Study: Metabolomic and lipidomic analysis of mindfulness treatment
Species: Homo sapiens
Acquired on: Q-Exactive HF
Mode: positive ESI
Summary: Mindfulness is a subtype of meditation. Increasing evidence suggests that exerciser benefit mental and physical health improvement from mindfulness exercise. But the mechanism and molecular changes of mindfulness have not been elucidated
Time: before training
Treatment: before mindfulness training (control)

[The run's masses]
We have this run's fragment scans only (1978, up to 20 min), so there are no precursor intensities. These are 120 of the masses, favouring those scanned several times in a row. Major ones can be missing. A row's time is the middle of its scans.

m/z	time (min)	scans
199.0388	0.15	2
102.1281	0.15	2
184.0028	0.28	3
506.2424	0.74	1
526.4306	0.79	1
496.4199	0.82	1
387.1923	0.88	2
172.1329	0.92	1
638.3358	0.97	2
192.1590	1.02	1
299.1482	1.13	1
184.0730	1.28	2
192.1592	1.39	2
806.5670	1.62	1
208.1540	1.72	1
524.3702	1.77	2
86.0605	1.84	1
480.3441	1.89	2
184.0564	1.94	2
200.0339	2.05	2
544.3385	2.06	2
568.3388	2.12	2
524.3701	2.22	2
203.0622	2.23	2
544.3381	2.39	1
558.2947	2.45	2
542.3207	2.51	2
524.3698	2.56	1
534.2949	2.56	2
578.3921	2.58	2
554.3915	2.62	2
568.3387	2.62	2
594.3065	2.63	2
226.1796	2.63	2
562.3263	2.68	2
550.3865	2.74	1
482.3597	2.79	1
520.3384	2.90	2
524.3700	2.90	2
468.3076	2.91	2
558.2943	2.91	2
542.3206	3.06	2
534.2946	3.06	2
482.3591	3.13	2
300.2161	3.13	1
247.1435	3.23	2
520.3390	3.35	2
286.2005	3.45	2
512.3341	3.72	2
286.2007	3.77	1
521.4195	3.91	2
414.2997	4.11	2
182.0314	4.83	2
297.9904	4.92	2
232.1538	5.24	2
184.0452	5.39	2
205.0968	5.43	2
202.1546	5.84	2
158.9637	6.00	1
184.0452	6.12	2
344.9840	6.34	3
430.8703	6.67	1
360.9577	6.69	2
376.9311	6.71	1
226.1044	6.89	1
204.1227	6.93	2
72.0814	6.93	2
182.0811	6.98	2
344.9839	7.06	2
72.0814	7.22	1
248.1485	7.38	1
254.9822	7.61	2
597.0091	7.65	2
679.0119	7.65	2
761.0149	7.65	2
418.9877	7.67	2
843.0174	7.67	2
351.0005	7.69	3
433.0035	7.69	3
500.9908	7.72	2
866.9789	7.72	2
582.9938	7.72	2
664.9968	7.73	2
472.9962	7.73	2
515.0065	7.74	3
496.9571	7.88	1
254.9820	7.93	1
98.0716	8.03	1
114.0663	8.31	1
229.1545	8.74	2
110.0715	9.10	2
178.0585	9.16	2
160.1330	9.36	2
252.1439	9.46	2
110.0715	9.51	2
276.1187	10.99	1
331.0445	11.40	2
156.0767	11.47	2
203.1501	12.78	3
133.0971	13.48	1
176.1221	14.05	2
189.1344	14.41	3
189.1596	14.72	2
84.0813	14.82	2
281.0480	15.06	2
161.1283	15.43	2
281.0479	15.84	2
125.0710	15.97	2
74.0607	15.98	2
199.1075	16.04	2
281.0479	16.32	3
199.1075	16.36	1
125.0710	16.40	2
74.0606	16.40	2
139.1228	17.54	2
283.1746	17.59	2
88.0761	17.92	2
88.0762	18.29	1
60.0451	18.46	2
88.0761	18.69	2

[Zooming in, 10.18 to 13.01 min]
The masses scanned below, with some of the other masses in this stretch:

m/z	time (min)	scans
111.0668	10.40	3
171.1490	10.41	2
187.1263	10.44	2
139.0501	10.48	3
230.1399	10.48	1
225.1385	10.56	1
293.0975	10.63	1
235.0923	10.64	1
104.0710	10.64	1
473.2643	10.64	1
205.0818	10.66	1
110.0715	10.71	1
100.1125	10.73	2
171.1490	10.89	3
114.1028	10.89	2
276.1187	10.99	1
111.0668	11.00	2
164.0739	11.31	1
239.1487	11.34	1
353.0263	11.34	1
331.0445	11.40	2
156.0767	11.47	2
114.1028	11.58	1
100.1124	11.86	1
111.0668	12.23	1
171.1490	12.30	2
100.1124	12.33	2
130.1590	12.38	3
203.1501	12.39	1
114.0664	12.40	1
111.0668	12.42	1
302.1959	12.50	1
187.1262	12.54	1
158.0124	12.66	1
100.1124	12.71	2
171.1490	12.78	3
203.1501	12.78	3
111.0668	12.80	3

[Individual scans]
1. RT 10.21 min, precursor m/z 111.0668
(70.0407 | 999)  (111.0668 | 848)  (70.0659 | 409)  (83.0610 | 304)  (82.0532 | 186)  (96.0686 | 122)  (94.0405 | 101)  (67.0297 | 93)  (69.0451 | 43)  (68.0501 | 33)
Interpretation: Fragments: 94.0405 C4H4N3+, 67.0297 C3H3N2+. Composition C4H7N4+; not identified further. Confidence 0.99.

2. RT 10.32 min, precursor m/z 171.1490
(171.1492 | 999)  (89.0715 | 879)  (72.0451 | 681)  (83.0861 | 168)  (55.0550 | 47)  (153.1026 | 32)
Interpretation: Fragments: 89.0715 C3H9N2O+, 83.0861 C6H11+, 72.0451 C3H6NO+. Likely formula C9H18N2O ([M+H]+, ion C9H19N2O+). Confidence 0.91.
Ranked candidates for C9H18N2O [M+H]+:
3-Cyclohexyl-1,1-dimethylurea, CN(C)C(=O)NC1CCCCC1 (0.28)
not listed (0.72)

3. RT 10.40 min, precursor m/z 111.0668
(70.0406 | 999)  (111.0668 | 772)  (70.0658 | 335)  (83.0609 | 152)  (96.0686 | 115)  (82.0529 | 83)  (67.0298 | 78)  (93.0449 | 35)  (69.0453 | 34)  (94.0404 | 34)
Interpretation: Composition C4H7N4+; not identified further. Confidence 0.99.

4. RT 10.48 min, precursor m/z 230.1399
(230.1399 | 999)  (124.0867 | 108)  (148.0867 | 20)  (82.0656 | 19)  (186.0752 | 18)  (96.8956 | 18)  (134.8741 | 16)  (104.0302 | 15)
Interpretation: Fragments: 148.0867 C8H10N3+, 124.0867 C6H10N3+, 82.0656 C5H8N+. Composition C12H16N5+; not identified further. Confidence 0.91.

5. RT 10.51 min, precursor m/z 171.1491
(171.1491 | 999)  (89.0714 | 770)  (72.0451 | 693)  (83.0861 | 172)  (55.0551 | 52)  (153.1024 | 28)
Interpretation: Fragments: 89.0714 C3H9N2O+, 83.0861 C6H11+, 72.0451 C3H6NO+, 55.0551 C4H7+. Likely formula C9H18N2O ([M+H]+, ion C9H19N2O+). Confidence 0.91.
Ranked candidates for C9H18N2O [M+H]+:
3-Cyclohexyl-1,1-dimethylurea, CN(C)C(=O)NC1CCCCC1 (0.28)
not listed (0.72)

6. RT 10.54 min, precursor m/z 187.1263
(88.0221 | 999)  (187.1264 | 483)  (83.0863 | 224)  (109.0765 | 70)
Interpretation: Likely formula C9H18N2S ([M+H]+, ion C9H19N2S+). Confidence 0.93.
Ranked candidates for C9H18N2S [M+H]+:
3-cyclohexyl-1,1-dimethylthiourea, CN(C)C(=S)NC1CCCCC1 (0.23)
3-butyl-2,3,6,7-tetrahydro-1,4-thiazepin-5-amine, CCCCC1CSCCC(N)=N1 (0.04)
not listed (0.73)

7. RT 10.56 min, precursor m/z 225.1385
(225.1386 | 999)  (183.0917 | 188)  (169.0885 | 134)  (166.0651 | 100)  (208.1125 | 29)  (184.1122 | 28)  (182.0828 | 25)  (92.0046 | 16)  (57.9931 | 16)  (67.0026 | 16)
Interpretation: Likely formula C15H16N2 ([M+H]+, ion C15H17N2+). Confidence 0.87.

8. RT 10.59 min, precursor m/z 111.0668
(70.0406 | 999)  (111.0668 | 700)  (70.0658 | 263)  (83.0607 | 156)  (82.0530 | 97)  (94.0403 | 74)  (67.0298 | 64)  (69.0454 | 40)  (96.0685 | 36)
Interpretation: Assigned product ions: 94.0403 C4H4N3+, 67.0298 C3H3N2+. Composition C4H7N4+; not identified further. Confidence 0.99.

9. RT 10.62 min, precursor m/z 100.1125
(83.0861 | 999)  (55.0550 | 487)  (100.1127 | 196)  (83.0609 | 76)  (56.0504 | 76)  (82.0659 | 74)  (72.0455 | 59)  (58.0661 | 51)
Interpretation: Composition C6H14N+; not identified further. Confidence 1.00.

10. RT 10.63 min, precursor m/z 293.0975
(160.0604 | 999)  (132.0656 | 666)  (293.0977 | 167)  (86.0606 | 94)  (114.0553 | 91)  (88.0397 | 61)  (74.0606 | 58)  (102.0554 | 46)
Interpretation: Assigned ions: 160.0604 C6H10NO4+, 132.0656 C5H10NO3+, 114.0553 C5H8NO2+, 86.0606 C4H8NO+. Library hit: EDTA; C10H16N2O8; [M+H]+; O=C(O)CN(CCN(CC(=O)O)CC(=O)O)CC(=O)O.

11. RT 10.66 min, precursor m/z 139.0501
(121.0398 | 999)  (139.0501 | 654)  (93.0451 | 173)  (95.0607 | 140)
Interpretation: The precursor loses H2O (water) to 121.0398, CO2 (carbon dioxide) to 95.0607, CH2O2 (formic acid (or H2O + CO)) to 93.0451. Putatively Urocanic acid (C6H6N2O2, [M+H]+): O=C(O)C=Cc1cnc[nH]1

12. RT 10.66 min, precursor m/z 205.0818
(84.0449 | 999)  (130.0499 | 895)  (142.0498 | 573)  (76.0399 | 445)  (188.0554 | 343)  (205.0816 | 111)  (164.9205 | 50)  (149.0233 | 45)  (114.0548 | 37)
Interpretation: Neutral losses: H3N (ammonia) to 188.0554, C2H5NO2 (glycine) to 130.0499, C5H7NO3 (pyroglutamic acid) to 76.0399. Neutral formula C7H12N2O5 ([M+H]+); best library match Glutamylglycine, SMILES NC(CCC(=O)NCC(=O)O)C(=O)O.

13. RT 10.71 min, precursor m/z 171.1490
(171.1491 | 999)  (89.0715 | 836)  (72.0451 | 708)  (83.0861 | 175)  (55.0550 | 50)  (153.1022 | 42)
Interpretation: Peaks explained: 89.0715 C3H9N2O+, 72.0451 C3H6NO+. Likely formula C9H18N2O ([M+H]+, ion C9H19N2O+). Confidence 0.90.
Ranked candidates for C9H18N2O [M+H]+:
3-Cyclohexyl-1,1-dimethylurea, CN(C)C(=O)NC1CCCCC1 (0.28)
not listed (0.72)

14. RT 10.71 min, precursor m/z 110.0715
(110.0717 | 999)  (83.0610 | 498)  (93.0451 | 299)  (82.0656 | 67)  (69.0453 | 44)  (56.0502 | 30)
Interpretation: Assigned product ions: 93.0451 C5H5N2+, 83.0610 C4H7N2+, 69.0453 C3H5N2+. Likely formula C5H7N3 ([M+H]+, ion C5H8N3+). Confidence 0.90.
Ranked candidates for C5H7N3 [M+H]+:
2-(1H-imidazol-5-yl)ethenamine, NC=Cc1cnc[nH]1 (0.07)
3,4-diaminopyridine, N=c1cc[nH]cc1N (0.04)
not listed (0.89)

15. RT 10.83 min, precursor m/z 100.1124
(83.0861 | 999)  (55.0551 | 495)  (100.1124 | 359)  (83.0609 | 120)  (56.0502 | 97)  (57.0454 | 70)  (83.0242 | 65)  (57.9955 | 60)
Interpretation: Composition C6H14N+; not identified further. Confidence 1.00.

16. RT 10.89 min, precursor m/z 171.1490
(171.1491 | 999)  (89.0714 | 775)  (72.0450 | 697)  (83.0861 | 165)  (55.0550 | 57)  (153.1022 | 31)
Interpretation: Peaks explained: 89.0714 C3H9N2O+, 83.0861 C6H11+, 72.0450 C3H6NO+. Likely formula C9H18N2O ([M+H]+, ion C9H19N2O+). Confidence 0.90.
Ranked candidates for C9H18N2O [M+H]+:
3-Cyclohexyl-1,1-dimethylurea, CN(C)C(=O)NC1CCCCC1 (0.28)
not listed (0.72)

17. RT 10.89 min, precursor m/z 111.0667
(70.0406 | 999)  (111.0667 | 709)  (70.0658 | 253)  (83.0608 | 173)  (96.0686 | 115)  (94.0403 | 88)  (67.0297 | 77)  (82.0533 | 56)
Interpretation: Peaks explained: 94.0403 C4H4N3+, 67.0297 C3H3N2+. Composition C4H7N4+; not identified further. Confidence 0.99.

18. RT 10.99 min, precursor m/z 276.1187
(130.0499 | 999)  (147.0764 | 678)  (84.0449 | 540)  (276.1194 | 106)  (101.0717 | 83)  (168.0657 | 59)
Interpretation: Assigned ions: 147.0764 C5H11N2O3+, 130.0499 C5H8NO3+, 84.0449 C4H6NO+. Composition C10H18N3O6+; not identified further. Confidence 1.00.

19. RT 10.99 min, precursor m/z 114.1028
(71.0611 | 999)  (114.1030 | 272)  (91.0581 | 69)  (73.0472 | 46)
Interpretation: Best ion formula, uncertain: C5H12N3+. Confidence 0.64.

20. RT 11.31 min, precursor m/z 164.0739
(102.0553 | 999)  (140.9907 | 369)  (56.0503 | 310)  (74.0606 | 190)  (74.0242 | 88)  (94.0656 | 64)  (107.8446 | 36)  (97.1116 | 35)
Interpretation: Peaks explained: 102.0553 C4H8NO2+, 94.0656 C6H8N+, 74.0606 C3H8NO+, 74.0242 C2H4NO2+, 56.0503 C3H6N+. Likely S-methylmethionine, C[S+](C)CCC(N)C(=O)O (C6H14NO2S, [M]+). Confidence 0.90.
Ranked candidates for C6H14NO2S [M]+:
S-methylmethionine, C[S+](C)CCC(N)C(=O)O (0.90)
not listed (0.10)

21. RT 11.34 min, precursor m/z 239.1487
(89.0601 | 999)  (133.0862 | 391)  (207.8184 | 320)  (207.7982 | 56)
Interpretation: [M+H]+ of C10H22O6; best candidate, uncertain: pentaethylene glycol, OCCOCCOCCOCCOCCO. Confidence 0.65. Likely class: Organooxygen compounds.
Ranked candidates for C10H22O6 [M+H]+:
pentaethylene glycol, OCCOCCOCCOCCOCCO (0.65)
not listed (0.35)

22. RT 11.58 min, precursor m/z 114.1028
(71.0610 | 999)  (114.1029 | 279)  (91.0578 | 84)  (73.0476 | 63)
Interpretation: Best ion formula, uncertain: C5H12N3+. Confidence 0.64.

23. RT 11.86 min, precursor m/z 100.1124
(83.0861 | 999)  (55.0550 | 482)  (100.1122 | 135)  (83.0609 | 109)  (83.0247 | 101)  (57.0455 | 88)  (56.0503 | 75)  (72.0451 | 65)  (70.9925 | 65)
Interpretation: Mass differences fit NH3 to 83.0861, C2H7N to 55.0550. Assigned product ions: 83.0861 C6H11+, 56.0503 C3H6N+, 55.0550 C4H7+. Best ion formula, uncertain: C6H14N+. Confidence 0.88. Likely class: Organonitrogen compounds.

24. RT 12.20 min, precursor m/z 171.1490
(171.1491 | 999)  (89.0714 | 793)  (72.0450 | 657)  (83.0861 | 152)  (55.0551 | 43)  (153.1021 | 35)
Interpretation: Assigned product ions: 89.0714 C3H9N2O+, 83.0861 C6H11+, 72.0450 C3H6NO+. Likely formula C9H18N2O ([M+H]+, ion C9H19N2O+). Confidence 0.90.
Ranked candidates for C9H18N2O [M+H]+:
3-Cyclohexyl-1,1-dimethylurea, CN(C)C(=O)NC1CCCCC1 (0.28)
not listed (0.72)

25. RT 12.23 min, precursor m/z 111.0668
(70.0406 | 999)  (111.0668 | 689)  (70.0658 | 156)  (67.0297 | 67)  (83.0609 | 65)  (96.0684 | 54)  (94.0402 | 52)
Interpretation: Assigned ions: 94.0402 C4H4N3+, 67.0297 C3H3N2+. Composition C4H7N4+; not identified further. Confidence 0.99.

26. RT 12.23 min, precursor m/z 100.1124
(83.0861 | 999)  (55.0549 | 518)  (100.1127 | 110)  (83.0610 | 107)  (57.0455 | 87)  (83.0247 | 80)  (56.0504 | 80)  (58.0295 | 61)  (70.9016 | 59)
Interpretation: Mass differences fit NH3 to 83.0861, C2H7N to 55.0549. Assigned ions: 83.0861 C6H11+, 55.0549 C4H7+. Best ion formula, uncertain: C6H14N+. Confidence 0.88. Likely class: Organonitrogen compounds.

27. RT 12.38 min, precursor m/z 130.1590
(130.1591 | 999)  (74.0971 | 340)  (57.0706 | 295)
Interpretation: Composition C8H20N+; not identified further. Confidence 1.00. Likely class: Organonitrogen compounds.

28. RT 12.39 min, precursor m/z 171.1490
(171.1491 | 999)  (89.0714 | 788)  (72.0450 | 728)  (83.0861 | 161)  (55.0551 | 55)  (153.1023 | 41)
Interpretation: Assigned ions: 89.0714 C3H9N2O+, 72.0450 C3H6NO+. Likely formula C9H18N2O ([M+H]+, ion C9H19N2O+). Confidence 0.90.
Ranked candidates for C9H18N2O [M+H]+:
3-Cyclohexyl-1,1-dimethylurea, CN(C)C(=O)NC1CCCCC1 (0.28)
not listed (0.72)

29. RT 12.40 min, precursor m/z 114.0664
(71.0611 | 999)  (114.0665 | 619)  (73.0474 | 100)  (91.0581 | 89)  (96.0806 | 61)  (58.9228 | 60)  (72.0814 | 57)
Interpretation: Mass differences fit HNCO to 71.0611. Best ion formula, uncertain: C4H8N3O+. This spectrum alone may not be enough to confirm it. Confidence 0.57.
Ranked candidates:
Creatine, CN(CC(=O)O)C(=N)N as [M+H-H2O]+ (0.21)
Creatinine, CN1CC(=O)NC1=N as [M+H]+ (0.09)
not listed (0.70)

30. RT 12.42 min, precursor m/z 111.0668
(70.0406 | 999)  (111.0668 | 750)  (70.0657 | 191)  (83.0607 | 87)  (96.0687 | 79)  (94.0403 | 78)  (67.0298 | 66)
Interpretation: Assigned ions: 94.0403 C4H4N3+, 67.0298 C3H3N2+. Composition C4H7N4+; not identified further. Confidence 0.99.

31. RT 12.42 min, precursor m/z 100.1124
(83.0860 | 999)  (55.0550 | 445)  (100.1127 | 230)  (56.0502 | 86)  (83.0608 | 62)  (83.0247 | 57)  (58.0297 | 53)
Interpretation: Fragments: 83.0860 C6H11+, 55.0550 C4H7+. Composition C6H14N+; not identified further. Confidence 1.00.

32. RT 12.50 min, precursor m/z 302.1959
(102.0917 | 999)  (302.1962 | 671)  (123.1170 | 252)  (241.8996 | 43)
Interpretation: Fragments: 123.1170 C9H15+, 102.0917 C5H12NO+. Likely formula C15H27NO5 ([M+H]+, ion C15H28NO5+). Confidence 0.73.
Ranked candidates for C15H27NO5 [M+H]+:
CC1(C)CC(OC(=O)CCC(=O)O)CC(C)(C)N1CCO (0.21)
CCON1C(C)(C)CC(OC(=O)CCC(=O)O)CC1(C)C (0.07)
not listed (0.72)

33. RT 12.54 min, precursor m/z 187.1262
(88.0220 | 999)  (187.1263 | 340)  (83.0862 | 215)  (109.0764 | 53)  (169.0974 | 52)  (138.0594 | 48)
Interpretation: Fragment formulas: 109.0764 C6H9N2+, 88.0220 C3H6NS+, 83.0862 C6H11+. Likely formula C9H18N2S ([M+H]+, ion C9H19N2S+). Confidence 0.92.
Ranked candidates for C9H18N2S [M+H]+:
3-cyclohexyl-1,1-dimethylthiourea, CN(C)C(=S)NC1CCCCC1 (0.23)
3-butyl-2,3,6,7-tetrahydro-1,4-thiazepin-5-amine, CCCCC1CSCCC(N)=N1 (0.04)
not listed (0.73)

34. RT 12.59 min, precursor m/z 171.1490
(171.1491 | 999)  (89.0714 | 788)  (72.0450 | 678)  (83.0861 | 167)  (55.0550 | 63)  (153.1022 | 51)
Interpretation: Fragment formulas: 89.0714 C3H9N2O+, 83.0861 C6H11+, 72.0450 C3H6NO+. Likely formula C9H18N2O ([M+H]+, ion C9H19N2O+). Confidence 0.90.
Ranked candidates for C9H18N2O [M+H]+:
3-Cyclohexyl-1,1-dimethylurea, CN(C)C(=O)NC1CCCCC1 (0.28)
not listed (0.72)

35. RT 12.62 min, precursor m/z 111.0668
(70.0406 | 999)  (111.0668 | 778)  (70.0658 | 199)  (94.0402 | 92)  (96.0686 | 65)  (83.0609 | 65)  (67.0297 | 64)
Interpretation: Fragments: 94.0402 C4H4N3+, 67.0297 C3H3N2+. Composition C4H7N4+; not identified further. Confidence 0.99.

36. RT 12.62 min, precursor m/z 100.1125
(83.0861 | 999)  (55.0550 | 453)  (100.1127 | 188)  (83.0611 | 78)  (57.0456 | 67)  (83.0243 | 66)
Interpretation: Assigned product ions: 83.0861 C6H11+, 55.0550 C4H7+. Composition C6H14N+; not identified further. Confidence 1.00.

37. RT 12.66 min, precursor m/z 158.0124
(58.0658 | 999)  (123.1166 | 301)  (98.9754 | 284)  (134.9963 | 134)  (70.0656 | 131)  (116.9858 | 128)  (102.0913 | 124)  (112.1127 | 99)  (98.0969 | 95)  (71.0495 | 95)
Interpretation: Not annotated.

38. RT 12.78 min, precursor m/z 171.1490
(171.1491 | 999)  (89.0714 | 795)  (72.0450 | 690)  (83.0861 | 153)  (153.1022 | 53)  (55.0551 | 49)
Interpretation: Assigned product ions: 89.0714 C3H9N2O+, 83.0861 C6H11+, 72.0450 C3H6NO+, 55.0551 C4H7+. Likely formula C9H18N2O ([M+H]+, ion C9H19N2O+). Confidence 0.90.
Ranked candidates for C9H18N2O [M+H]+:
3-Cyclohexyl-1,1-dimethylurea, CN(C)C(=O)NC1CCCCC1 (0.28)
not listed (0.72)

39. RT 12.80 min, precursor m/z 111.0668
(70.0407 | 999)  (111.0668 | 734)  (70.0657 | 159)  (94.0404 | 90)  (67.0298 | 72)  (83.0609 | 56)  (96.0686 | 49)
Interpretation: Assigned ions: 94.0404 C4H4N3+, 67.0298 C3H3N2+. Composition C4H7N4+; not identified further. Confidence 0.99.

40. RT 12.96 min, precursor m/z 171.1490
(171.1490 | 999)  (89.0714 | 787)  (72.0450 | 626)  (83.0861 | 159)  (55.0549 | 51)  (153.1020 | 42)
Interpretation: Fragment formulas: 89.0714 C3H9N2O+, 72.0450 C3H6NO+. Likely formula C9H18N2O ([M+H]+, ion C9H19N2O+). Confidence 0.90.
Ranked candidates for C9H18N2O [M+H]+:
3-Cyclohexyl-1,1-dimethylurea, CN(C)C(=O)NC1CCCCC1 (0.28)
not listed (0.72)

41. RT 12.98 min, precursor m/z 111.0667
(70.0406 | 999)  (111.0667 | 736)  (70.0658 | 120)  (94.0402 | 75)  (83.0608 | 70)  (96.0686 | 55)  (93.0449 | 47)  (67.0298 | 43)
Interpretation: Fragment formulas: 94.0402 C4H4N3+, 67.0298 C3H3N2+. Composition C4H7N4+; not identified further. Confidence 0.99.

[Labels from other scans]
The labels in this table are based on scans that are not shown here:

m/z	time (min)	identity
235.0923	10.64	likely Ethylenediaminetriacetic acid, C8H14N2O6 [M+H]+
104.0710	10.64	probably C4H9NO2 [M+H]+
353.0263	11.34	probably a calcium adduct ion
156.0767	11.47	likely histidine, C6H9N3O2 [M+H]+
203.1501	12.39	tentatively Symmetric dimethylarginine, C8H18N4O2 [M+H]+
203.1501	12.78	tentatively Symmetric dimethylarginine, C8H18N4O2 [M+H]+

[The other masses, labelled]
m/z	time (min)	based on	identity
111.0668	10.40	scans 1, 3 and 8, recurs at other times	C4H7N4+ (perhaps background, or a peak's tail)
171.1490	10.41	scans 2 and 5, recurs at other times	probably C9H18N2O [M+H]+ (perhaps background, or a peak's tail)
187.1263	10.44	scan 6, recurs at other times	probably C9H18N2S [M+H]+ (perhaps background, or a peak's tail)
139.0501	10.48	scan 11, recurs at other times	putatively Urocanic acid, C6H6N2O2 [M+H]+ (perhaps background, or a peak's tail)
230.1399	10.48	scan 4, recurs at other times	C12H16N5+ (perhaps background, or a peak's tail)
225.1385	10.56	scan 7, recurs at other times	probably C15H16N2 [M+H]+ (perhaps background, or a peak's tail)
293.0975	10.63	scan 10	putatively EDTA, C10H16N2O8 [M+H]+, usually a lab contaminant
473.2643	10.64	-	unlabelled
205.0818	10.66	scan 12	putatively Glutamylglycine, C7H12N2O5 [M+H]+
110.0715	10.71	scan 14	probably C5H7N3 [M+H]+
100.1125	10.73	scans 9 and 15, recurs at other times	C6H14N+ (perhaps background, or a peak's tail)
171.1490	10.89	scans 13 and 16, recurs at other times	probably C9H18N2O [M+H]+ (perhaps background, or a peak's tail)
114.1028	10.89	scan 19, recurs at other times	tentatively C5H12N3+ (perhaps background, or a peak's tail)
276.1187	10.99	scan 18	C10H18N3O6+
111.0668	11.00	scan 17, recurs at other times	C4H7N4+ (perhaps background, or a peak's tail)
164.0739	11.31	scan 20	likely S-methylmethionine, C6H14NO2S [M]+
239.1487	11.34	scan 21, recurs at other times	tentatively pentaethylene glycol, C10H22O6 [M+H]+, usually a lab contaminant (perhaps background, or a peak's tail)
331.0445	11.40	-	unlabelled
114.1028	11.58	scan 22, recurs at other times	tentatively C5H12N3+ (perhaps background, or a peak's tail)
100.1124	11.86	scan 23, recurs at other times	tentatively C6H14N+ (perhaps background, or a peak's tail)
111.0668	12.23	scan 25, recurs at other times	C4H7N4+ (perhaps background, or a peak's tail)
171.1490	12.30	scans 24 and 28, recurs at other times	probably C9H18N2O [M+H]+ (perhaps background, or a peak's tail)
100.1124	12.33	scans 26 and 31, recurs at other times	tentatively C6H14N+ (perhaps background, or a peak's tail)
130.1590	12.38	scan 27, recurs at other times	C8H20N+ (perhaps background, or a peak's tail)
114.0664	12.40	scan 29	tentatively C4H8N3O+
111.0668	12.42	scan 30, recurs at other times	C4H7N4+ (perhaps background, or a peak's tail)
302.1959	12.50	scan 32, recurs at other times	probably C15H27NO5 [M+H]+ (perhaps background, or a peak's tail)
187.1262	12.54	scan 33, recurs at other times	probably C9H18N2S [M+H]+ (perhaps background, or a peak's tail)
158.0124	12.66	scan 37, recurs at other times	unlabelled (perhaps background, or a peak's tail)
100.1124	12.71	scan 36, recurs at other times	C6H14N+ (perhaps background, or a peak's tail)
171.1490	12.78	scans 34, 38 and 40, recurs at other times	probably C9H18N2O [M+H]+ (perhaps background, or a peak's tail)
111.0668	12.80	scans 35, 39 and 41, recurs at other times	C4H7N4+ (perhaps background, or a peak's tail)